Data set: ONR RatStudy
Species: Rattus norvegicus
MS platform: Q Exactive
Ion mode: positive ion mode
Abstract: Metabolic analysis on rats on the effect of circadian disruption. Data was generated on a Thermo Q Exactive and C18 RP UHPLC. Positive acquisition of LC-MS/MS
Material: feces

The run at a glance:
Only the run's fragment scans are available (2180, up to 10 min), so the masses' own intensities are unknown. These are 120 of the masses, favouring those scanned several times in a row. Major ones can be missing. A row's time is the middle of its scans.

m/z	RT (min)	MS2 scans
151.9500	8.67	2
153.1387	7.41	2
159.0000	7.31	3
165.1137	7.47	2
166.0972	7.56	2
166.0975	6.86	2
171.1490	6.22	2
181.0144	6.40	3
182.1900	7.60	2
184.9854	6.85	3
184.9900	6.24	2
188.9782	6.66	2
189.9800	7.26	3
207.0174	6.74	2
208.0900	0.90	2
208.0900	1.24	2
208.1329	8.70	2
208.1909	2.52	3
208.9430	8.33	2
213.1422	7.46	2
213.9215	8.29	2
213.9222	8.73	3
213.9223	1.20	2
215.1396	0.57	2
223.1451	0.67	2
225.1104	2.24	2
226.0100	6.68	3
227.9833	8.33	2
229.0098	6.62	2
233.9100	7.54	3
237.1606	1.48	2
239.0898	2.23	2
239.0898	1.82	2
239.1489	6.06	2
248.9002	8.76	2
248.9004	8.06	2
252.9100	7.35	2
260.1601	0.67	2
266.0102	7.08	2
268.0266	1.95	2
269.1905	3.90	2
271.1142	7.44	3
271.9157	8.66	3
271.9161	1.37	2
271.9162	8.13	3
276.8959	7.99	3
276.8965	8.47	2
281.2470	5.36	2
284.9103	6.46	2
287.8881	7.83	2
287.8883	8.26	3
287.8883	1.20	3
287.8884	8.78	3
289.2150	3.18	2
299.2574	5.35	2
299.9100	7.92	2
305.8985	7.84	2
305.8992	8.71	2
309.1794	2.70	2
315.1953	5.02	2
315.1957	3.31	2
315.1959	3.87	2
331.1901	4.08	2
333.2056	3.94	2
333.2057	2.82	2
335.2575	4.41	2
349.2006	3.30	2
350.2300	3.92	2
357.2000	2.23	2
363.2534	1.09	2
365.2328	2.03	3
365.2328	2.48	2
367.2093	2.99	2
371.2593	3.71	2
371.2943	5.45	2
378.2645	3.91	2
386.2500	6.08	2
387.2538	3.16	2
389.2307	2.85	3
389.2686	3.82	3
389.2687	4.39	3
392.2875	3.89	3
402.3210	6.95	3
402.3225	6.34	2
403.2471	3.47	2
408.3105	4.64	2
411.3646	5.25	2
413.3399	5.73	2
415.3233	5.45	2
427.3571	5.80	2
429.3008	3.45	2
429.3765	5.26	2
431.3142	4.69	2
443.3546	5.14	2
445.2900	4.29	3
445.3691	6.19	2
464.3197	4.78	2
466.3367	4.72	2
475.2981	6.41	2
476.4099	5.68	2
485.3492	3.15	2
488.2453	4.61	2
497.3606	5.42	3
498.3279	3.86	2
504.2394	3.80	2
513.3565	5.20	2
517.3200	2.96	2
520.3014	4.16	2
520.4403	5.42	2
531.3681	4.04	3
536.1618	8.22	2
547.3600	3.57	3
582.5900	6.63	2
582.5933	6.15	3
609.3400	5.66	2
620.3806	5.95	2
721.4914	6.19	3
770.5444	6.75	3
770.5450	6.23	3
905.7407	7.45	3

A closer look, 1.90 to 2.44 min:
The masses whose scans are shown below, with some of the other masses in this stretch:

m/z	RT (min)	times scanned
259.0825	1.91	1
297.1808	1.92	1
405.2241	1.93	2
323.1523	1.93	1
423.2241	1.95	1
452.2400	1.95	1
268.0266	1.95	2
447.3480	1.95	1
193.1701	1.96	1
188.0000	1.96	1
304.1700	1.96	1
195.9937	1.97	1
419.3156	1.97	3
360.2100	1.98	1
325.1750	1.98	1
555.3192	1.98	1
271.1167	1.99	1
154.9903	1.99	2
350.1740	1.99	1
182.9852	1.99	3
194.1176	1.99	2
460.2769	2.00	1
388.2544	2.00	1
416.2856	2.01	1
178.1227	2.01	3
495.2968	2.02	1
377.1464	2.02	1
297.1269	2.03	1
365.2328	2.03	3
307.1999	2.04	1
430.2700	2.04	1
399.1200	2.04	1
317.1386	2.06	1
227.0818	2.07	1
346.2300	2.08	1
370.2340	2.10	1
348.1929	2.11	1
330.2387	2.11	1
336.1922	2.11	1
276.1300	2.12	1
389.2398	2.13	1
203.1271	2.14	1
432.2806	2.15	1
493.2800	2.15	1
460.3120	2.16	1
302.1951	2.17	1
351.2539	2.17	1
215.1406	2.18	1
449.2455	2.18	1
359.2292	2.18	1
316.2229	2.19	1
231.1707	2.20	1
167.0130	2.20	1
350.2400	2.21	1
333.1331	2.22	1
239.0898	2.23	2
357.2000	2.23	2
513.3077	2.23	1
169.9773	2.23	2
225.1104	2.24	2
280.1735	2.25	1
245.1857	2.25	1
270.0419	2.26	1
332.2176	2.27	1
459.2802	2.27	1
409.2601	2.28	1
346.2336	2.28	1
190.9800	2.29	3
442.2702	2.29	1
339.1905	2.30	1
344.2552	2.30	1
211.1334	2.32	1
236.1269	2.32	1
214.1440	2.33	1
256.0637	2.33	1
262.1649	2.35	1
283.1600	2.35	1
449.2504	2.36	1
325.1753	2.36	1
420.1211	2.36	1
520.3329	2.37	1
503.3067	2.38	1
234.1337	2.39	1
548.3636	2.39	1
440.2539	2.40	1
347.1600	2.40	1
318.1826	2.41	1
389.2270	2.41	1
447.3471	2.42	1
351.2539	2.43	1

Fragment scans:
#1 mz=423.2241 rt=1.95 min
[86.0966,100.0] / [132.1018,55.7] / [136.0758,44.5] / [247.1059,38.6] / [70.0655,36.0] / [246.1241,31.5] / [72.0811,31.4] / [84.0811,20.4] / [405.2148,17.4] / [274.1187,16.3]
C20H31N4O6+; most likely C20H30N4O6 as [M+H]+. No structure assigned. Confidence 0.98. Likely class: Polypeptides.
Possible structures for C20H30N4O6 [M+H]+ (probability): Gln-Tyr-Leu, CC(C)CC(NC(=O)C(Cc1ccc(O)cc1)NC(=O)C(N)CCC(N)=O)C(=O)O, p=0.17; Gln-Tyr-Ile, CCC(C)C(NC(=O)C(Cc1ccc(O)cc1)NC(=O)C(N)CCC(N)=O)C(=O)O, p=0.14; other, p=0.69
Peaks: 70.0655 = C4H8N+; 72.0811 = C4H10N+; 84.0811 = C5H10N+; 86.0966 = C5H12N+; 132.1018 = C6H14NO2+; 136.0758 = C8H10NO+; 246.1241 = C13H16N3O2+ (loss of C7H15NO4); 274.1187 = C14H16N3O3+ (loss of C6H15NO3); 405.2148 = C20H29N4O5+ (loss of H2O)

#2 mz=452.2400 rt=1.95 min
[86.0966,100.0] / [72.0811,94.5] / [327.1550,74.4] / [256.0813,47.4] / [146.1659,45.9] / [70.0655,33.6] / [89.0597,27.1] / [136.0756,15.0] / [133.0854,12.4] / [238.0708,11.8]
Small ions: 146.1659 C7H20N3+, 89.0597 C4H9O2+, 86.0966 C5H12N+, 72.0811 C4H10N+, 70.0655 C4H8N+. Candidate ion formulas, none certain: C22H34N3O7+, score 0.11.

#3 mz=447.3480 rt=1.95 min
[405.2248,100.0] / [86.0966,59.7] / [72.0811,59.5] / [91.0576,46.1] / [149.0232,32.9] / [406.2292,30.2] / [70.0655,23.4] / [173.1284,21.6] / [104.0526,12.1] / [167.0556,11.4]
Small ions: 86.0966 C5H12N+, 72.0811 C4H10N+, 70.0655 C4H8N+.

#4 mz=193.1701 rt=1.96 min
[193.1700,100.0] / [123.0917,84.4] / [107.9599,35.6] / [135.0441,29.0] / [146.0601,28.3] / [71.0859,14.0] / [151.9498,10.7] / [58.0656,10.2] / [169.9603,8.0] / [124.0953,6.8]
Best ion formula, uncertain: C12H21N2+. Confidence 0.70.
Peaks: 58.0656 = C3H8N+ (loss of C9H13N); 71.0859 = C5H11+ (loss of C7H10N2); 123.0917 = C7H11N2+ (loss of C5H10); 193.1700 = C12H21N2+ (precursor)

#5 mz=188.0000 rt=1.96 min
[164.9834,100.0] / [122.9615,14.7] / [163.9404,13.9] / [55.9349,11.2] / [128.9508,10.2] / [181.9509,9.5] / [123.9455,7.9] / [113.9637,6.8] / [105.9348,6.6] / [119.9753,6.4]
Likely inorganic or metal-containing ion. Confidence 0.80.

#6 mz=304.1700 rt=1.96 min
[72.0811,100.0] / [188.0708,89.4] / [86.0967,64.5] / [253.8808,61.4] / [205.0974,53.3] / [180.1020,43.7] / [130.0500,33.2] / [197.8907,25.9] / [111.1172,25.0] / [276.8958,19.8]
Small ions: 130.0500 C5H8NO3+, 111.1172 C8H15+, 86.0967 C5H12N+, 72.0811 C4H10N+.

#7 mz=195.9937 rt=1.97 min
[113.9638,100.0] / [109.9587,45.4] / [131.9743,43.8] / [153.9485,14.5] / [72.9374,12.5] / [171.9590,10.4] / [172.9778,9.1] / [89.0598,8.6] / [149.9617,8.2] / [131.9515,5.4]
Likely inorganic or metal-containing ion. Confidence 0.80.

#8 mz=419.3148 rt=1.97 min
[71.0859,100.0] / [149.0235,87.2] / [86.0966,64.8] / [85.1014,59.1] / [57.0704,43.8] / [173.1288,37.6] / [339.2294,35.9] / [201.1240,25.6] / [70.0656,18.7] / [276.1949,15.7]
Small ions: 86.0966 C5H12N+, 85.1014 C6H13+, 71.0859 C5H11+, 70.0656 C4H8N+, 57.0704 C4H9+.

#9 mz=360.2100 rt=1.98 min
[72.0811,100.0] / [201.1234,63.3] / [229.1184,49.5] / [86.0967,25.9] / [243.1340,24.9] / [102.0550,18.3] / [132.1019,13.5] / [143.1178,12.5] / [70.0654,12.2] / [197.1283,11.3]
C16H30N3O6+; most likely C16H29N3O6 as [M+H]+. No structure assigned. Confidence 0.97.
Possible structures for C16H29N3O6 [M+H]+ (probability): Val-Glu-Ile, CCC(C)C(NC(=O)C(CCC(=O)O)NC(=O)C(N)C(C)C)C(=O)O, p=0.07; Glu-Val-Ile, CCC(C)C(NC(=O)C(NC(=O)C(N)CCC(=O)O)C(C)C)C(=O)O, p=0.03; other, p=0.90
Peaks: 70.0654 = C4H8N+; 72.0811 = C4H10N+; 86.0967 = C5H12N+; 102.0550 = C4H8NO2+; 132.1019 = C6H14NO2+; 143.1178 = C7H15N2O+; 197.1283 = C10H17N2O2+ (loss of C6H13NO4); 201.1234 = C9H17N2O3+ (loss of C7H13NO3); 229.1184 = C10H17N2O4+ (loss of C6H13NO2); 243.1340 = C11H19N2O4+ (loss of C5H11NO2)

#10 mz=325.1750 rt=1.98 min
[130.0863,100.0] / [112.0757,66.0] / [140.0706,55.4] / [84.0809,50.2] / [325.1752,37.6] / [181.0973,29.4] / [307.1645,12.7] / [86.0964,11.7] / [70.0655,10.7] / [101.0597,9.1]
Best ion formula, uncertain: C16H25N2O5+. Confidence 0.63.
Peaks: 70.0655 = C4H8N+; 84.0809 = C5H10N+; 86.0964 = C5H12N+; 101.0597 = C5H9O2+; 112.0757 = C6H10NO+; 130.0863 = C6H12NO2+ (loss of C10H13NO3); 140.0706 = C7H10NO2+ (loss of C9H15NO3); 181.0973 = C9H13N2O2+ (loss of C7H12O3); 307.1645 = C16H23N2O4+ (loss of H2O); 325.1752 = C16H25N2O5+ (precursor)

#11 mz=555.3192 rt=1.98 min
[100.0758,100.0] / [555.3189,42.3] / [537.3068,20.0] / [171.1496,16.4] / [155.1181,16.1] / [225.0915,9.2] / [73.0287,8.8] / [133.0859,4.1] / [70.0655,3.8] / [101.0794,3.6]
Best ion formula, uncertain: C30H43N4O6+. This scan alone may not settle the call. Confidence 0.69.
Peaks: 73.0287 = C3H5O2+; 100.0758 = C5H10NO+; 155.1181 = C8H15N2O+; 171.1496 = C9H19N2O+; 225.0915 = C15H13O2+; 537.3068 = C30H41N4O5+ (loss of H2O); 555.3189 = C30H43N4O6+ (precursor)

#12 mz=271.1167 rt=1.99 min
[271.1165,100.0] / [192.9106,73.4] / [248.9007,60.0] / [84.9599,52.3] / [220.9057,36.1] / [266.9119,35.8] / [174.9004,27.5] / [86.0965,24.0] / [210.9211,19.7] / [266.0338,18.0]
Likely inorganic or metal-containing ion. Confidence 0.80.

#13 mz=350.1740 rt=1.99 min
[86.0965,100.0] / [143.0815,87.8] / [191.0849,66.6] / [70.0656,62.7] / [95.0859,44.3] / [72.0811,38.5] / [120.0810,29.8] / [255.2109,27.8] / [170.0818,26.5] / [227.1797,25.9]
C14H28N3O5S+; most likely C14H27N3O5S as [M+H]+. No structure assigned. Confidence 0.89. Likely class: Carboxylic acids and derivatives. This scan alone may not settle the call.
Possible structures for C14H27N3O5S [M+H]+ (probability): Ser-Met-Leu, CSCCC(NC(=O)C(N)CO)C(=O)NC(CC(C)C)C(=O)O, p=0.16; Ser-Met-Ile, CCC(C)C(NC(=O)C(CCSC)NC(=O)C(N)CO)C(=O)O, p=0.08; other, p=0.76
Peaks: 70.0656 = C4H8N+; 72.0811 = C4H10N+; 86.0965 = C5H12N+; 95.0859 = C7H11+; 120.0810 = C8H10N+; 143.0815 = C6H11N2O2+; 170.0818 = C8H12NO3+ (loss of C6H16N2O2S); 191.0849 = C7H15N2O2S+ (loss of C7H13NO3)

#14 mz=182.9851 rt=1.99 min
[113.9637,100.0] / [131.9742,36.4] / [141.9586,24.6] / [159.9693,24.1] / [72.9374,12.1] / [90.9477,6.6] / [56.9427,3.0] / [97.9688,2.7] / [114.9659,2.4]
Likely inorganic or metal-containing ion. Confidence 0.80.

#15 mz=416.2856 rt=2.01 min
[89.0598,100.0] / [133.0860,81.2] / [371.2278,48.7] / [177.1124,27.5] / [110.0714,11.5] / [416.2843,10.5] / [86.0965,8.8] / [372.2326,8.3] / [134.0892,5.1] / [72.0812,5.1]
C18H42NO9+; most likely C18H38O9 as [M+NH4]+. No structure assigned. Confidence 0.83. Likely class: Organooxygen compounds.
Possible structures for C18H38O9 [M+NH4]+ (probability): 3,6,9,12,15,18,21,24-octaoxahexacosan-1-ol, CCOCCOCCOCCOCCOCCOCCOCCOCCO, p=0.41; other, p=0.59
Peaks: 89.0598 = C4H9O2+; 133.0860 = C6H13O3+; 177.1124 = C8H17O4+; 371.2278 = C16H35O9+ (loss of C2H7N); 416.2843 = C18H42NO9+ (precursor)

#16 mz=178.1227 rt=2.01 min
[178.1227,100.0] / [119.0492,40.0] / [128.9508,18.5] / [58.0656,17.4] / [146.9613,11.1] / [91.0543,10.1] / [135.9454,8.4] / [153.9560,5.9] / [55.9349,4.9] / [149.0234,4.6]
Tentatively trimethyl(phenacyl)azanium, C[N+](C)(C)CC(=O)c1ccccc1 or a related isomer (C11H16NO, [M]+). Confidence 0.51.
Possible structures for C11H16NO [M]+ (probability): trimethyl(phenacyl)azanium, C[N+](C)(C)CC(=O)c1ccccc1, p=0.36; other, p=0.64
Peaks: 58.0656 = C3H8N+ (loss of C8H8O); 91.0543 = C7H7+ (loss of C4H9NO); 119.0492 = C8H7O+ (loss of C3H9N); 178.1227 = C11H16NO+ (precursor)

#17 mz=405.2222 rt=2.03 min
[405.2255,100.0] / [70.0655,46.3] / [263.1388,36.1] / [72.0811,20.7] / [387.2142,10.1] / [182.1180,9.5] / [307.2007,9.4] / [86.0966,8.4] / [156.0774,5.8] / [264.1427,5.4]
Small ions: 86.0966 C5H12N+, 72.0811 C4H10N+, 70.0655 C4H8N+.

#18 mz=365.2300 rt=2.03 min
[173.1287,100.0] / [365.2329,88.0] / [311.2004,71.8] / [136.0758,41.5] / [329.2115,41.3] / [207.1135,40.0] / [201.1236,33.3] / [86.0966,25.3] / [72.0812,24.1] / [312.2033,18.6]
Small ions: 86.0966 C5H12N+, 72.0812 C4H10N+.

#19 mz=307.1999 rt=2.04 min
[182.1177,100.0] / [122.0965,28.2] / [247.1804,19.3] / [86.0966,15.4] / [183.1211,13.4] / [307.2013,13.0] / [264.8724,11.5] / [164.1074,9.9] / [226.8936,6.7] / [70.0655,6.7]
Best ion formula, uncertain: C17H27N2O3+. Confidence 0.51.
Peaks: 70.0655 = C4H8N+; 86.0966 = C5H12N+; 122.0965 = C8H12N+ (loss of C9H15NO3); 164.1074 = C10H14NO+ (loss of C7H13NO2); 182.1177 = C10H16NO2+ (loss of C7H11NO); 247.1804 = C15H23N2O+ (loss of C2H4O2); 307.2013 = C17H27N2O3+ (precursor)

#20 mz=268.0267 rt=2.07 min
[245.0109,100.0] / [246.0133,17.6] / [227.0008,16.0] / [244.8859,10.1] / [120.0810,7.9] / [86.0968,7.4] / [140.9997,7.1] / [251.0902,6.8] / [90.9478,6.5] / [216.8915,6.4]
Unknown.

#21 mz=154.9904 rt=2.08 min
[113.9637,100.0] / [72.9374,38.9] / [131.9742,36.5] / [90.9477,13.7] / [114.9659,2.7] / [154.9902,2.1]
Likely inorganic or metal-containing ion. Confidence 0.80.

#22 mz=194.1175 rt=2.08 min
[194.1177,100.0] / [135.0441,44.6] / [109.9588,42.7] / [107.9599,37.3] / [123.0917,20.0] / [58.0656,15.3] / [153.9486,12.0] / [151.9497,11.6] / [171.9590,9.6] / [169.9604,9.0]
C11H16NO2+; most likely C11H15NO2 as [M+H]+. No structure assigned.

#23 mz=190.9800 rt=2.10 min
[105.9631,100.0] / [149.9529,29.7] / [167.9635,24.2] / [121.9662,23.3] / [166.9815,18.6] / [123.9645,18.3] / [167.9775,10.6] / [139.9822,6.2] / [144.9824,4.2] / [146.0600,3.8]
Likely inorganic or metal-containing ion. Confidence 0.80.

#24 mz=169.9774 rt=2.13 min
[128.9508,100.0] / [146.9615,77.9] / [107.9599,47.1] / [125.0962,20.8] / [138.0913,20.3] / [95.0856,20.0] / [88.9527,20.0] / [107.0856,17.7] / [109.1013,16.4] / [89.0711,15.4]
Likely metal adduct ion. Confidence 0.53.

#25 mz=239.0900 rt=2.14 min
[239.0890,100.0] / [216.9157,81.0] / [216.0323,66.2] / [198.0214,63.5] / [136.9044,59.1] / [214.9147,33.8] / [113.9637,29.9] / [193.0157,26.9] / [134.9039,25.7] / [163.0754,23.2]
Best ion formula, uncertain: C10H16NaO5+. This scan alone may not settle the call. Much of the strong signal is not assigned to this ion.

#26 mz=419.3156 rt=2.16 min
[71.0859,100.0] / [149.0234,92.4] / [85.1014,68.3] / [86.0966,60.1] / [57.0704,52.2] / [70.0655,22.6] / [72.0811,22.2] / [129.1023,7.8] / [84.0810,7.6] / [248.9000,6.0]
Small ions: 86.0966 C5H12N+, 85.1014 C6H13+, 84.0810 C5H10N+, 72.0811 C4H10N+, 71.0859 C5H11+, 70.0655 C4H8N+, 57.0704 C4H9+.

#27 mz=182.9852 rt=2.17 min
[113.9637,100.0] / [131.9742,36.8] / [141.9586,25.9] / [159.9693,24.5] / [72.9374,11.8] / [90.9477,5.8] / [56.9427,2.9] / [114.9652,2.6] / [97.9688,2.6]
Likely inorganic or metal-containing ion. Confidence 0.80.

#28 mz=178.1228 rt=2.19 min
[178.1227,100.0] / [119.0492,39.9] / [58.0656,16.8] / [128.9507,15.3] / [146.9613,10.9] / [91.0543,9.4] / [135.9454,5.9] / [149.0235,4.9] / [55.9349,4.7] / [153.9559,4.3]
Tentatively trimethyl(phenacyl)azanium, C[N+](C)(C)CC(=O)c1ccccc1 or a related isomer (C11H16NO, [M]+). Confidence 0.51.
Possible structures for C11H16NO [M]+ (probability): trimethyl(phenacyl)azanium, C[N+](C)(C)CC(=O)c1ccccc1, p=0.36; other, p=0.64
Peaks: 58.0656 = C3H8N+ (loss of C8H8O); 91.0543 = C7H7+ (loss of C4H9NO); 119.0492 = C8H7O+ (loss of C3H9N); 178.1227 = C11H16NO+ (precursor)

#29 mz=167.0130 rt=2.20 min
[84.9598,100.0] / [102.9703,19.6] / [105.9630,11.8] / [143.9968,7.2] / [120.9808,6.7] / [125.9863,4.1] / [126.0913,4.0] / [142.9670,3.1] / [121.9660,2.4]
Likely inorganic or metal-containing ion. Confidence 0.80.

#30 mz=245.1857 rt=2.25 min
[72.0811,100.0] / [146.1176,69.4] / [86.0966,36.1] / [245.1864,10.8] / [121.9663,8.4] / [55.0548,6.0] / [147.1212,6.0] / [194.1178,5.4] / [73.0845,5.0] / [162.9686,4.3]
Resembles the [M+H]+ spectrum of Valylproline (CC(C)C(N)C(=O)N1CCCC1C(=O)O, m/z 215.1390); the precursor differs by +C2H6. Ion C12H25N2O3+, neutral C12H24N2O3. Treat the relationship as a lead only.
Peaks: 55.0548 = C4H7+ (loss of C8H18N2O3); 72.0811 = C4H10N+ (loss of C8H15NO3); 86.0966 = C5H12N+ (loss of C7H13NO3); 146.1176 = C7H16NO2+ (loss of C5H9NO); 245.1864 = C12H25N2O3+ (precursor)

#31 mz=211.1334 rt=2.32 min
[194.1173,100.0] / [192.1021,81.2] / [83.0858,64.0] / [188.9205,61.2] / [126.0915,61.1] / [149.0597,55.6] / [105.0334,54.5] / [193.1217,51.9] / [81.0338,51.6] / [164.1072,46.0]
C12H19O3+; most likely C12H18O3 as [M+H]+. No structure assigned. Confidence 0.71.
Possible structures for C12H18O3 [M+H]+ (probability): 2-furan-octanoic acid, O=C(O)CCCCCCCc1ccco1, p=0.47; other, p=0.53
Peaks: 81.0338 = C5H5O+ (loss of C7H14O2); 83.0858 = C6H11+ (loss of C6H8O3); 105.0334 = C7H5O+; 149.0597 = C9H9O2+; 193.1217 = C12H17O2+ (loss of H2O)

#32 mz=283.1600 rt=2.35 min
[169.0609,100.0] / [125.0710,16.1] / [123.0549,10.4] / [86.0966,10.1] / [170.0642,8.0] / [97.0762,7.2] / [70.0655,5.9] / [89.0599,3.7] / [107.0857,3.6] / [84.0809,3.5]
Small ions: 97.0762 C5H9N2+, 86.0966 C5H12N+, 70.0655 C4H8N+.

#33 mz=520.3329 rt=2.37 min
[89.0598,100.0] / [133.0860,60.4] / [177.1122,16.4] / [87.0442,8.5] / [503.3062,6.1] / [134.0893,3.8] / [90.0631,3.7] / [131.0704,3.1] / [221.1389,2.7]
Level 2: undecaethylene glycol | C22H46O12 | [M+NH4]+ | C(COCCOCCOCCOCCOCCOCCOCCOCCOCCO)OCCO. Belongs to Organic oxygen compounds > Organooxygen compounds.
Peaks: 87.0442 = C4H7O2+; 89.0598 = C4H9O2+ from *CCOCCO; 131.0704 = C6H11O3+; 133.0860 = C6H13O3+ from *CCOCCOCCO; 177.1122 = C8H17O4+ from *CCOCCOCCOCCO; 221.1389 = C10H21O5+ from *CCOCCOCCOCCOCCO; 503.3062 = C22H47O12+ (loss of NH3)

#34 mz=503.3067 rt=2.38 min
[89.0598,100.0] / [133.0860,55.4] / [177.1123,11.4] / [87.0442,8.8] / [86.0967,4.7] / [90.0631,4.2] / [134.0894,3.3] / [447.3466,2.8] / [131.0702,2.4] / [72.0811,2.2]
Elutes with scan 33, and together they fit one molecule, C22H46O12, as [M+NH4]+ there and [M+H]+ here. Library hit: undecaethylene glycol; C22H46O12; [M+H]+; OCCOCCOCCOCCOCCOCCOCCOCCOCCOCCOCCO. Compound class: Organooxygen compounds.
Peaks: 87.0442 = C4H7O2+; 89.0598 = C4H9O2+ from *CCOCCO; 131.0702 = C6H11O3+; 133.0860 = C6H13O3+ from *CCOCCOCCO; 177.1123 = C8H17O4+ from *CCOCCOCCOCCO

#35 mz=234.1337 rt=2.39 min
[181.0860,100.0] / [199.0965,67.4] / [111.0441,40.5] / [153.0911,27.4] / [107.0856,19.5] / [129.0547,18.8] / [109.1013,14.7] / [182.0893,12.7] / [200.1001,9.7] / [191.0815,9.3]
C10H20NO5+; most likely C10H16O5 as [M+NH4]+. No structure assigned. Confidence 0.98.
Peaks: 107.0856 = C8H11+; 109.1013 = C8H13+ (loss of C2H7NO5); 111.0441 = C6H7O2+; 129.0547 = C6H9O3+ (loss of C4H11NO2); 153.0911 = C9H13O2+; 181.0860 = C10H13O3+ (loss of 2 H2O + NH3); 199.0965 = C10H15O4+ (loss of H2O + NH3)

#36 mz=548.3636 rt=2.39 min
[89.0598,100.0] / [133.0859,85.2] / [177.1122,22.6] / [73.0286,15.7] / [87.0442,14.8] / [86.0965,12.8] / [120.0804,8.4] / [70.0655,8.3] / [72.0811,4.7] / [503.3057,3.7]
C24H54NO12+; most likely C24H50O12 as [M+NH4]+. No structure assigned. Confidence 0.92. Likely class: Organooxygen compounds.
Possible structures for C24H50O12 [M+NH4]+ (probability): CCOCCOCCOCCOCCOCCOCCOCCOCCOCCOCCOCCO (in silico), p=0.13; other, p=0.87
Peaks: 73.0286 = C3H5O2+; 87.0442 = C4H7O2+; 89.0598 = C4H9O2+; 133.0859 = C6H13O3+; 177.1122 = C8H17O4+

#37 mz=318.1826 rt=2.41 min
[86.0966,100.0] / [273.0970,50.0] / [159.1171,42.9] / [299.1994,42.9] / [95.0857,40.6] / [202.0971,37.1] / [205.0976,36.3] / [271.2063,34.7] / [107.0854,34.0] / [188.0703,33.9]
[M+H]+ of C17H23N3O3; probably Leu-Trp, CC(C)CC(N)C(=O)NC(Cc1c[nH]c2ccccc12)C(=O)O or a near isomer. Confidence 0.74.
Possible structures for C17H23N3O3 [M+H]+ (probability): Leu-Trp, CC(C)CC(N)C(=O)NC(Cc1c[nH]c2ccccc12)C(=O)O, p=0.23; H-ile-trp-oh, CCC(C)C(N)C(=O)NC(Cc1c[nH]c2ccccc12)C(=O)O, p=0.19; other, p=0.58
Peaks: 86.0966 = C5H12N+; 95.0857 = C7H11+; 107.0854 = C8H11+; 159.1171 = C12H15+ (loss of C5H9N3O3); 188.0703 = C11H10NO2+ (loss of C6H14N2O); 202.0971 = C11H12N3O+ (loss of C6H12O2); 205.0976 = C11H13N2O2+ (loss of C6H11NO)

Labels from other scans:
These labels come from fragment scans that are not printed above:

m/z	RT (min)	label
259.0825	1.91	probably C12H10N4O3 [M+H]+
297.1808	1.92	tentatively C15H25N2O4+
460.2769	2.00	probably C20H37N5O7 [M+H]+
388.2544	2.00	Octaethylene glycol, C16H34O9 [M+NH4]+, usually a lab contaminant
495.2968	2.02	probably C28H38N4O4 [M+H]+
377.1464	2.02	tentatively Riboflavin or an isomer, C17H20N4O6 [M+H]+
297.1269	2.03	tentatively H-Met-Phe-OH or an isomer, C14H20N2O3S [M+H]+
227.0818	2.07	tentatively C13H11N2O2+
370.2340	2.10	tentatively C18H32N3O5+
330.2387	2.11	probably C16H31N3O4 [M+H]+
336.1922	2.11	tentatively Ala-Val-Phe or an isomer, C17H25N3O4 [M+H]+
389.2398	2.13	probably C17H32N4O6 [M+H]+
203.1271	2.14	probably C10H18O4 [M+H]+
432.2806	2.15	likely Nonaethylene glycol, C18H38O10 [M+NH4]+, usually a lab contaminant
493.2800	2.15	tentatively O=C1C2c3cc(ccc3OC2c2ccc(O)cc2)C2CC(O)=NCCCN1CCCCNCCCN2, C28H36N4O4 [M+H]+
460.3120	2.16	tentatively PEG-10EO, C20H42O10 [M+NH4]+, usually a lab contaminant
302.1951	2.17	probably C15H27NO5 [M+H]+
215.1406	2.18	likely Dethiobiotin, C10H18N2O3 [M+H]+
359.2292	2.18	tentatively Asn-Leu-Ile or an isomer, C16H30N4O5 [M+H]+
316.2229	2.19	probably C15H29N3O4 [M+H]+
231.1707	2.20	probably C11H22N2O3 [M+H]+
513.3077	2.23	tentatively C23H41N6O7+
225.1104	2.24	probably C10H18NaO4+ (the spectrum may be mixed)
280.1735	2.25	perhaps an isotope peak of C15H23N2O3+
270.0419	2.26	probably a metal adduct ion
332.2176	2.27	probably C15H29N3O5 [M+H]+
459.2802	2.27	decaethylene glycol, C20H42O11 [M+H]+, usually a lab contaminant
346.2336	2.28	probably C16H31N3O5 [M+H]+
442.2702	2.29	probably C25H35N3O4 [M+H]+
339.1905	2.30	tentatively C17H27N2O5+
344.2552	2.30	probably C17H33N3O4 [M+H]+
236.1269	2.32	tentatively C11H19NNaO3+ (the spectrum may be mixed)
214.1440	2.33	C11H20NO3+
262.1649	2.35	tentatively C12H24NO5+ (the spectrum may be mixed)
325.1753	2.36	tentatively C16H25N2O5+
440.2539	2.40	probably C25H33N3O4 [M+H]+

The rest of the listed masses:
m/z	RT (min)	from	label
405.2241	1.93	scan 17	unknown
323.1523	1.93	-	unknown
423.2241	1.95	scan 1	probably C20H30N4O6 [M+H]+
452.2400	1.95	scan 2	unknown
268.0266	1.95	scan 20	unknown
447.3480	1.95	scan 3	unknown
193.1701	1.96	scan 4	tentatively C12H21N2+
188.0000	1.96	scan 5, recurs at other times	probably an inorganic or metal-containing ion (perhaps background, or a peak's tail)
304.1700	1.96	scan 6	unknown
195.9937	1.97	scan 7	probably an inorganic or metal-containing ion
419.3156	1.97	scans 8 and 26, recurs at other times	unknown (perhaps background, or a peak's tail)
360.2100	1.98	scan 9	probably C16H29N3O6 [M+H]+
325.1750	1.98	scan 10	tentatively C16H25N2O5+
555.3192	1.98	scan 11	tentatively C30H43N4O6+
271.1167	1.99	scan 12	probably an inorganic or metal-containing ion
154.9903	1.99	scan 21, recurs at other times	probably an inorganic or metal-containing ion (perhaps background, or a peak's tail)
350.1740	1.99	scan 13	probably C14H27N3O5S [M+H]+
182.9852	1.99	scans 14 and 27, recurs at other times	probably an inorganic or metal-containing ion (perhaps background, or a peak's tail)
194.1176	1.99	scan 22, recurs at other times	probably C11H15NO2 [M+H]+ (perhaps background, or a peak's tail)
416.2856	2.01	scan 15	probably C18H38O9 [M+NH4]+, in a PEG-type series, so probably a contaminant
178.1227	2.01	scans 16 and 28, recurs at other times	tentatively trimethyl(phenacyl)azanium or an isomer, C11H16NO [M]+ (perhaps background, or a peak's tail)
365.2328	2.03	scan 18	unknown
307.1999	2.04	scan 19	tentatively C17H27N2O3+
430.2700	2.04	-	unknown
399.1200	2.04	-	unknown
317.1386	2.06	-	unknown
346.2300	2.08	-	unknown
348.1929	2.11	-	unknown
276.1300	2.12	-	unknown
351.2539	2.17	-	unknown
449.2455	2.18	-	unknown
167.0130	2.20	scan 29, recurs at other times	probably an inorganic or metal-containing ion (perhaps background, or a peak's tail)
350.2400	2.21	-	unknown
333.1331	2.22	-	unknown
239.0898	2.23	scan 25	tentatively C10H16NaO5+ (the spectrum may be mixed)
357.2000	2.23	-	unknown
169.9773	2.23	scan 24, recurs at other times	probably a metal adduct ion (perhaps background, or a peak's tail)
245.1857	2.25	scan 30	probably C12H24N2O3 [M+H]+
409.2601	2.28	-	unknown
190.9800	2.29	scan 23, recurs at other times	probably an inorganic or metal-containing ion (perhaps background, or a peak's tail)
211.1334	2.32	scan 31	probably C12H18O3 [M+H]+
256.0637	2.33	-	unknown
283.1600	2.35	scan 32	unknown
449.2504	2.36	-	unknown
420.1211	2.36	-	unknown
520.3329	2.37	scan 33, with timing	probably [M+NH4]+ of the molecule that gives 503.3067 (putatively undecaethylene glycol), usually a lab contaminant
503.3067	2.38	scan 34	putatively undecaethylene glycol, C22H46O12 [M+H]+, usually a lab contaminant
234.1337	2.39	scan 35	probably C10H16O5 [M+NH4]+
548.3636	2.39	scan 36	probably C24H50O12 [M+NH4]+, in a PEG-type series, so probably a contaminant
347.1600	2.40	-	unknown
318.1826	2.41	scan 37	likely Leu-Trp or an isomer, C17H23N3O3 [M+H]+
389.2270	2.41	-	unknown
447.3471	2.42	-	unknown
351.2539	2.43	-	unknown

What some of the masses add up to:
- At 2.38 min, 2 masses probably come from one molecule, putatively undecaethylene glycol (C22H46O12), usually a lab contaminant: 503.3067 [M+H]+ and 520.3329 [M+NH4]+.